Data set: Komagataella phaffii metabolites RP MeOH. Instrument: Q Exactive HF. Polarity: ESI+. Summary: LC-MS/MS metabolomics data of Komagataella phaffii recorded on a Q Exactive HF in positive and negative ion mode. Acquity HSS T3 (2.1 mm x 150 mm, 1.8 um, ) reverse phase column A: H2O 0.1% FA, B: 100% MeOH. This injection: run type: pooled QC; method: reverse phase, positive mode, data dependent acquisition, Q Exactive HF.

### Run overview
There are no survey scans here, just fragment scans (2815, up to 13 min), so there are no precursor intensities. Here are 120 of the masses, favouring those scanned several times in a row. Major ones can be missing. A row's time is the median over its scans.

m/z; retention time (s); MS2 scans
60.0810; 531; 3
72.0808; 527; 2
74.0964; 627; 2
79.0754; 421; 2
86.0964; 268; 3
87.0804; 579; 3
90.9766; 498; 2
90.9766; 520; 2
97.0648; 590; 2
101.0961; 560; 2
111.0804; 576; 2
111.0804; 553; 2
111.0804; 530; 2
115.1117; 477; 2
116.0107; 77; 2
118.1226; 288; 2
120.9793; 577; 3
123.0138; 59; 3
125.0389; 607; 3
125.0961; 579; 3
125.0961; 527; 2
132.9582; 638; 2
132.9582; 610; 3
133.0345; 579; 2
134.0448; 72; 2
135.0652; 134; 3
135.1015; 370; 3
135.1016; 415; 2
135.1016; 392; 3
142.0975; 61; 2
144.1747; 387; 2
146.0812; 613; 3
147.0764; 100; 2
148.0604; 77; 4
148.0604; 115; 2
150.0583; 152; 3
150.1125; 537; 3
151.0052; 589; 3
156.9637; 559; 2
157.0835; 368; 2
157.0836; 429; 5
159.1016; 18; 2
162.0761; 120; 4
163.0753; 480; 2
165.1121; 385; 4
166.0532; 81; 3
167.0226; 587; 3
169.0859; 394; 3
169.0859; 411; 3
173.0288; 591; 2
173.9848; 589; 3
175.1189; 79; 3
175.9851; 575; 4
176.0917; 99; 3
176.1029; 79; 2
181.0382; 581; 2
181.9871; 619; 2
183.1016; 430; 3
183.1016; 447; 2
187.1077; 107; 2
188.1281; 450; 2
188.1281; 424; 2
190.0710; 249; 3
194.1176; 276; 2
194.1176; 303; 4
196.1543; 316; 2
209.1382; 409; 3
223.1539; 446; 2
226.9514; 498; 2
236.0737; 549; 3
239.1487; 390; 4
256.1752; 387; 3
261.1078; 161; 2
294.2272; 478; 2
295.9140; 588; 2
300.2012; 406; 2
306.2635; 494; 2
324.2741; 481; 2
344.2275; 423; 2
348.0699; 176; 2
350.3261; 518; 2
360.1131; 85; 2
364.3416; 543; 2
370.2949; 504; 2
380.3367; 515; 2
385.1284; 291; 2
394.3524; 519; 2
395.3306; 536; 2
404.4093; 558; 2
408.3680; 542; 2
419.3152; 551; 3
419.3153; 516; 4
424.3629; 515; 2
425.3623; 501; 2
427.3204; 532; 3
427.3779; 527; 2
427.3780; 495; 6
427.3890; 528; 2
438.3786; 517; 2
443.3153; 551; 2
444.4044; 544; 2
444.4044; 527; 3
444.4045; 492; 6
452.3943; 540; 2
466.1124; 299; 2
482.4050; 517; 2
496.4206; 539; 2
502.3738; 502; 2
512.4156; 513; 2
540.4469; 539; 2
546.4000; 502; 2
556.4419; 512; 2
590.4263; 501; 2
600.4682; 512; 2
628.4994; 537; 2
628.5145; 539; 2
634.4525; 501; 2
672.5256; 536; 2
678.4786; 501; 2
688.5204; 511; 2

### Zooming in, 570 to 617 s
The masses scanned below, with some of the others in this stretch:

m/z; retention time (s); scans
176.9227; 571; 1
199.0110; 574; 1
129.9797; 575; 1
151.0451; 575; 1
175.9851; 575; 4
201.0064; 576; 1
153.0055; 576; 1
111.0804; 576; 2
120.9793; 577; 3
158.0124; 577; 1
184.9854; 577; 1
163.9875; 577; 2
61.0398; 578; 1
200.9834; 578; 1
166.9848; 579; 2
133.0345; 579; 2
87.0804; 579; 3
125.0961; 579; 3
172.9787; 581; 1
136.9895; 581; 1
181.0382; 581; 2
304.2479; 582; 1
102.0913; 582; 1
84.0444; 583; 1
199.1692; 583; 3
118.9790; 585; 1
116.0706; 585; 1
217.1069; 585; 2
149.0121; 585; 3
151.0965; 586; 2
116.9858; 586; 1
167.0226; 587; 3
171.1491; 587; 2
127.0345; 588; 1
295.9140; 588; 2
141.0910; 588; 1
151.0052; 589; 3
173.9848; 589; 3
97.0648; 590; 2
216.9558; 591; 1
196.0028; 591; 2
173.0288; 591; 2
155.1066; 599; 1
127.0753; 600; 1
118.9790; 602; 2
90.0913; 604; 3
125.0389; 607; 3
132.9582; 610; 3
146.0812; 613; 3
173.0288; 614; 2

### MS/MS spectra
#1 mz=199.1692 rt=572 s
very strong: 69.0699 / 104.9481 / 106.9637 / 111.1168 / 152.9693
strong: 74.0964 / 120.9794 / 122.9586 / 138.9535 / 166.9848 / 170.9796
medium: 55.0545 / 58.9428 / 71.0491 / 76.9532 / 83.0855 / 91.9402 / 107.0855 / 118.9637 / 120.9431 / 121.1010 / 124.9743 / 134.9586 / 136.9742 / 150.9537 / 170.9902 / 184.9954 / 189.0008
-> Ion formula C12H23O2+; adduct and structure open. This scan alone may not settle the call. Much of the strong signal is not assigned to this ion.

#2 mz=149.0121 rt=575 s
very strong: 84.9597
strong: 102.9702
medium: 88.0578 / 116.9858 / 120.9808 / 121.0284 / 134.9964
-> Reads as inorganic or metal-containing ion. This scan alone may not settle the call.

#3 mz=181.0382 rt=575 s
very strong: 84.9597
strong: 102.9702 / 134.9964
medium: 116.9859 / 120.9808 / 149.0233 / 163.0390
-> Reads as inorganic or metal-containing ion.

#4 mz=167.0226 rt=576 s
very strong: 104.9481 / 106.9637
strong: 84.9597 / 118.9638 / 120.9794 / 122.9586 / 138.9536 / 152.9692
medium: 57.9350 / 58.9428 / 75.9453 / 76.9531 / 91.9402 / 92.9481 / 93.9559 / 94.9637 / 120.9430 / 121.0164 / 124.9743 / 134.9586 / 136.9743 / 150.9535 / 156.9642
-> Reads as inorganic or metal-containing ion.

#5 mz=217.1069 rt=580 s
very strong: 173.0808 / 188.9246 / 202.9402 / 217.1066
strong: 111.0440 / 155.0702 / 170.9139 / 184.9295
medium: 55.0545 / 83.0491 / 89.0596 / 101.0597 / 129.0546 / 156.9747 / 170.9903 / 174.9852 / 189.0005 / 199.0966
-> Ion formula probably C10H17O5+. The call may need more than this one scan.

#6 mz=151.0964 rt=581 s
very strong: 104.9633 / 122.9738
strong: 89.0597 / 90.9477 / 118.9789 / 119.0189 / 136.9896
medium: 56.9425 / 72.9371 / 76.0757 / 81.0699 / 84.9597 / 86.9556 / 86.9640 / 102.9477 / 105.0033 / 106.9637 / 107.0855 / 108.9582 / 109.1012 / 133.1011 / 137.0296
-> Likely formula C6H14O4 ([M+H]+, ion C6H15O4+). Much of the strong signal is not assigned to this ion.

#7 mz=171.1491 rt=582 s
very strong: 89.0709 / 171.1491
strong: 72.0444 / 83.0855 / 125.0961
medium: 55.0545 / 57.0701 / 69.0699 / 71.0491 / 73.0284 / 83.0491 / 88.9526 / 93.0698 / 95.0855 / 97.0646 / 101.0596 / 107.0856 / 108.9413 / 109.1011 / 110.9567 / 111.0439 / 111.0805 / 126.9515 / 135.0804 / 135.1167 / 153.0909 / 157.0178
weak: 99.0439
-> [M+H]+ of C9H18N2O; best candidate, uncertain: 3-Cyclohexyl-1,1-dimethylurea, CN(C)C(=O)NC1CCCCC1.
Ranked candidates for C9H18N2O [M+H]+: 3-Cyclohexyl-1,1-dimethylurea, CN(C)C(=O)NC1CCCCC1 (0.52) | other (0.48)
Annotated peaks: 171.1491 = C9H19N2O+ precursor | 125.0961 = C8H13O+ (loss of CH6N2) | 111.0805 = C7H11O+ (loss of C2H8N2) | 109.1011 = C8H13+ (loss of CH6N2O) | 107.0856 = C8H11+ | 97.0646 = C6H9O+ (loss of C3H10N2) | 95.0855 = C7H11+ (loss of C2H8N2O) | 93.0698 = C7H9+ | 89.0709 = C3H9N2O+ (loss of C6H10) | 83.0855 = C6H11+ (loss of C3H8N2O) | 83.0491 = C5H7O+ (loss of C4H12N2) | 72.0444 = C3H6NO+ (loss of C6H13N) | 71.0491 = C4H7O+ | 69.0699 = C5H9+ | 57.0701 = C4H9+ | 55.0545 = C4H7+

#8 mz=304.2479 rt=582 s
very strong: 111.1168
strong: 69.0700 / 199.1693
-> Likely 2,2,4-Trimethyl-1,3-pentadienol diisobutyrate, CC(C)C(=O)OCC(C)(C)C(OC(=O)C(C)C)C(C)C or a close isomer (C16H30O4, [M+NH4]+). Likely class: Carboxylic acids and derivatives.
Ranked candidates for C16H30O4 [M+NH4]+: 2,2,4-Trimethyl-1,3-pentadienol diisobutyrate, CC(C)C(=O)OCC(C)(C)C(OC(=O)C(C)C)C(C)C (0.45) | other (0.55)
Annotated peaks: 199.1693 = C12H23O2+ | 111.1168 = C8H15+ | 69.0700 = C5H9+

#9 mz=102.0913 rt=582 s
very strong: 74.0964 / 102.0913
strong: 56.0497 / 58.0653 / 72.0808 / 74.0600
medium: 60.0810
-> Ion formula C5H12NO+; adduct and structure open.
Annotated peaks: 102.0913 = C5H12NO+ precursor | 74.0964 = C4H12N+ (loss of CO) | 74.0600 = C3H8NO+ (loss of C2H4) | 72.0808 = C4H10N+ (loss of CH2O) | 60.0810 = C3H10N+ (loss of C2H2O) | 58.0653 = C3H8N+ (loss of C2H4O) | 56.0497 = C3H6N+ (loss of C2H6O)

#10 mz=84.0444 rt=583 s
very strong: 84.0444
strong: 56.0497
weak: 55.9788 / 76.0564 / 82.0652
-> Likely formula C4H5NO ([M+H]+, ion C4H6NO+).
Ranked candidates for C4H5NO [M+H]+: 3-methylideneazetidin-2-one, C=C1CNC1=O (0.08) | 3-ethenylaziridin-2-one, C=CC1NC1=O (0.03) | allyl isocyanate, C=CCN=C=O (0.03) | other (0.86)
Annotated peaks: 84.0444 = C4H6NO+ precursor | 56.0497 = C3H6N+ (loss of CO)

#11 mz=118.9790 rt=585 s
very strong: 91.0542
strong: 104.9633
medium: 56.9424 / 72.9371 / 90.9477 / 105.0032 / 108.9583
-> Losses from the precursor: C2H4 to 90.9477.

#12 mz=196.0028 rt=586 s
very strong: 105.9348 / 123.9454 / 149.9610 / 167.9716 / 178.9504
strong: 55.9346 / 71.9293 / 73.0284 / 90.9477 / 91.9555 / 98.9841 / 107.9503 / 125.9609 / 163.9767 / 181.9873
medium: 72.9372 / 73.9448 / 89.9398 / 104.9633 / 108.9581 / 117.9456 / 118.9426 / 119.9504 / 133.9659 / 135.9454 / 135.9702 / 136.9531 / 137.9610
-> Reads as inorganic or metal-containing ion.

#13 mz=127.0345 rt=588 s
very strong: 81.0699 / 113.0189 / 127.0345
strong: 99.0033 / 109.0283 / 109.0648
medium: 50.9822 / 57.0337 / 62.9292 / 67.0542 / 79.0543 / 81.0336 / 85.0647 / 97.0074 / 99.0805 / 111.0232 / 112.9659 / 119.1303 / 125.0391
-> Losses from the precursor: C2H4 to 99.0033.

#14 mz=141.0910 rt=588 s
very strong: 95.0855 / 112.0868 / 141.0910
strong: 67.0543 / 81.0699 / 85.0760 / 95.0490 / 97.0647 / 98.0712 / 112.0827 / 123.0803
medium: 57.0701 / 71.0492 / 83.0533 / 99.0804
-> Likely formula C8H12O2 ([M+H]+, ion C8H13O2+).
Annotated peaks: 141.0910 = C8H13O2+ precursor | 123.0803 = C8H11O+ (loss of H2O) | 99.0804 = C6H11O+ (loss of C2H2O) | 97.0647 = C6H9O+ (loss of C2H4O) | 95.0855 = C7H11+ (loss of CH2O2) | 95.0490 = C6H7O+ (loss of C2H6O) | 81.0699 = C6H9+ (loss of C2H4O2) | 71.0492 = C4H7O+ (loss of C4H6O) | 67.0543 = C5H7+ (loss of C3H6O2) | 57.0701 = C4H9+ (loss of C4H4O2)

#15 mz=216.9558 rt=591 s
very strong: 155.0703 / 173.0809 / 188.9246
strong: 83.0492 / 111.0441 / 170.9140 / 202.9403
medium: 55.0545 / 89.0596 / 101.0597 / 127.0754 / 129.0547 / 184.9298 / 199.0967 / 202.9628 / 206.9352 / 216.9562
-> Losses from the precursor: C2H4 to 188.9246, CH4O to 184.9298, C2H6O to 170.9140.

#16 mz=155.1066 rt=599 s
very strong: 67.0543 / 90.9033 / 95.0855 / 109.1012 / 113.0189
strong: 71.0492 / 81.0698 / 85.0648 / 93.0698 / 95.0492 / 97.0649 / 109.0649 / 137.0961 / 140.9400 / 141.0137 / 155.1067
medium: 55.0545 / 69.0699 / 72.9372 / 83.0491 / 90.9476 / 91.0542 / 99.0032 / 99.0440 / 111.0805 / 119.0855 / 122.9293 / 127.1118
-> Likely formula C9H14O2 ([M+H]+, ion C9H15O2+).
Annotated peaks: 155.1067 = C9H15O2+ precursor | 137.0961 = C9H13O+ (loss of H2O) | 127.1118 = C8H15O+ (loss of CO) | 119.0855 = C9H11+ (loss of 2 H2O) | 111.0805 = C7H11O+ (loss of C2H4O) | 109.1012 = C8H13+ (loss of CH2O2) | 109.0649 = C7H9O+ (loss of C2H6O) | 99.0440 = C5H7O2+ (loss of C4H8) | 97.0649 = C6H9O+ (loss of C3H6O) | 95.0855 = C7H11+ (loss of C2H4O2) | 95.0492 = C6H7O+ (loss of C3H8O) | 93.0698 = C7H9+ (loss of C2H6O2) | 91.0542 = C7H7+ | 85.0648 = C5H9O+ (loss of C4H6O) | 83.0491 = C5H7O+ (loss of C4H8O) | 81.0698 = C6H9+ (loss of C3H6O2) | 71.0492 = C4H7O+ (loss of C5H8O) | 69.0699 = C5H9+ (loss of C4H6O2) | 67.0543 = C5H7+ (loss of C4H8O2) | 55.0545 = C4H7+

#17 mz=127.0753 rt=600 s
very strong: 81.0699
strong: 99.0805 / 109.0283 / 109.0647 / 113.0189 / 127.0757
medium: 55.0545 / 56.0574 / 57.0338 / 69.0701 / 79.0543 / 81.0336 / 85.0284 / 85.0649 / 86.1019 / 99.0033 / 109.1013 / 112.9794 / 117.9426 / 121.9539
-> Likely formula C7H10O2 ([M+H]+, ion C7H11O2+).
Ranked candidates for C7H10O2 [M+H]+: 5-methylhex-4-ene-2,3-dione, CC(=O)C(=O)C=C(C)C (0.08) | 2-oxohept-3-enal, CCCC=CC(=O)C=O (0.06) | CC1CC(C)C(=O)C1=O (0.06) | 2-methylhex-2-enedial, CC(C=O)=CCCC=O (0.05) | other (0.75)
Annotated peaks: 127.0757 = C7H11O2+ precursor | 109.0647 = C7H9O+ (loss of H2O) | 99.0805 = C6H11O+ (loss of CO) | 85.0649 = C5H9O+ (loss of C2H2O) | 85.0284 = C4H5O2+ (loss of C3H6) | 81.0699 = C6H9+ (loss of CH2O2) | 81.0336 = C5H5O+ (loss of C2H6O) | 79.0543 = C6H7+ (loss of CH4O2) | 69.0701 = C5H9+ (loss of C2H2O2) | 57.0338 = C3H5O+ (loss of C4H6O) | 55.0545 = C4H7+ (loss of C3H4O2)

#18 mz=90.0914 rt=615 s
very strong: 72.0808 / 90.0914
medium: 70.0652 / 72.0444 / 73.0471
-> [M+H]+ of C4H11NO; a weak lead is Dimethylethanolamine, CN(C)CCO or something close to it. Likely class: Organonitrogen compounds.
Ranked candidates for C4H11NO [M+H]+: Dimethylethanolamine, CN(C)CCO (0.45) | other (0.55)
Annotated peaks: 90.0914 = C4H12NO+ precursor | 72.0808 = C4H10N+ (loss of H2O)

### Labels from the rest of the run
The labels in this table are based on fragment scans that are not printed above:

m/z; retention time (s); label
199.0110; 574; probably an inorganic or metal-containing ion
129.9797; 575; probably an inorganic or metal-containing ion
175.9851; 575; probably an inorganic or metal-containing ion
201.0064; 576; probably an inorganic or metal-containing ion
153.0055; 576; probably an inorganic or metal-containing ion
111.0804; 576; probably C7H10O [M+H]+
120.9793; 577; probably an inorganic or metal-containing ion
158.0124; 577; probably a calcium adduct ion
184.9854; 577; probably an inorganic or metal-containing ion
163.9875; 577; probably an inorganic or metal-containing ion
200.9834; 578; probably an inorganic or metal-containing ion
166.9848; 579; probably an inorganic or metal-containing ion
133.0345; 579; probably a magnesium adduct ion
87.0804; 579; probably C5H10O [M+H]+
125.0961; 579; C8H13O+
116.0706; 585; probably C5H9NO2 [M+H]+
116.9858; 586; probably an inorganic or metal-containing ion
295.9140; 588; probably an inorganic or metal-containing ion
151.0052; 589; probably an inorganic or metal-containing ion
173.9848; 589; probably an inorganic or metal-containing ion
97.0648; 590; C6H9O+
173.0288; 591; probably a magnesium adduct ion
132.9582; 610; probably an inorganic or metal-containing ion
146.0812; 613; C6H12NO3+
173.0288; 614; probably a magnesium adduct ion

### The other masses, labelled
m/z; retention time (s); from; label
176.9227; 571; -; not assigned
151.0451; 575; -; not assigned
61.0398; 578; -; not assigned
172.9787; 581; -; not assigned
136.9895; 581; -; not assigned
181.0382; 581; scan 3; probably an inorganic or metal-containing ion
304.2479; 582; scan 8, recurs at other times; likely 2,2,4-Trimethyl-1,3-pentadienol diisobutyrate or an isomer, C16H30O4 [M+NH4]+, usually a lab contaminant (perhaps background, or a peak's tail)
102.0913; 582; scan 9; C5H12NO+
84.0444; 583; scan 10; probably C4H5NO [M+H]+
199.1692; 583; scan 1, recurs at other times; probably C12H23O2+ (the spectrum may be mixed) (perhaps background, or a peak's tail)
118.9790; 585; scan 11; not assigned
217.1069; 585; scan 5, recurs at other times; tentatively C10H17O5+ (perhaps background, or a peak's tail)
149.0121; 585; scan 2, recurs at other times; probably an inorganic or metal-containing ion (perhaps background, or a peak's tail)
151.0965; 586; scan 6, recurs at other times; probably C6H14O4 [M+H]+ (the spectrum may be mixed) (perhaps background, or a peak's tail)
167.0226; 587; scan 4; probably an inorganic or metal-containing ion
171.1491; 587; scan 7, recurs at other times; tentatively 3-Cyclohexyl-1,1-dimethylurea, C9H18N2O [M+H]+ (perhaps background, or a peak's tail)
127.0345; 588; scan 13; not assigned
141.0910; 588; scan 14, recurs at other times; probably C8H12O2 [M+H]+ (perhaps background, or a peak's tail)
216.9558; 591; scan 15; not assigned
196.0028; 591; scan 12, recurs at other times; probably an inorganic or metal-containing ion (perhaps background, or a peak's tail)
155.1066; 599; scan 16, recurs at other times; probably C9H14O2 [M+H]+ (perhaps background, or a peak's tail)
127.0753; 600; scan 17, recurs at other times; probably C7H10O2 [M+H]+ (perhaps background, or a peak's tail)
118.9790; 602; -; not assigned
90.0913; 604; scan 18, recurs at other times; tentatively Dimethylethanolamine or an isomer, C4H11NO [M+H]+ (perhaps background, or a peak's tail)
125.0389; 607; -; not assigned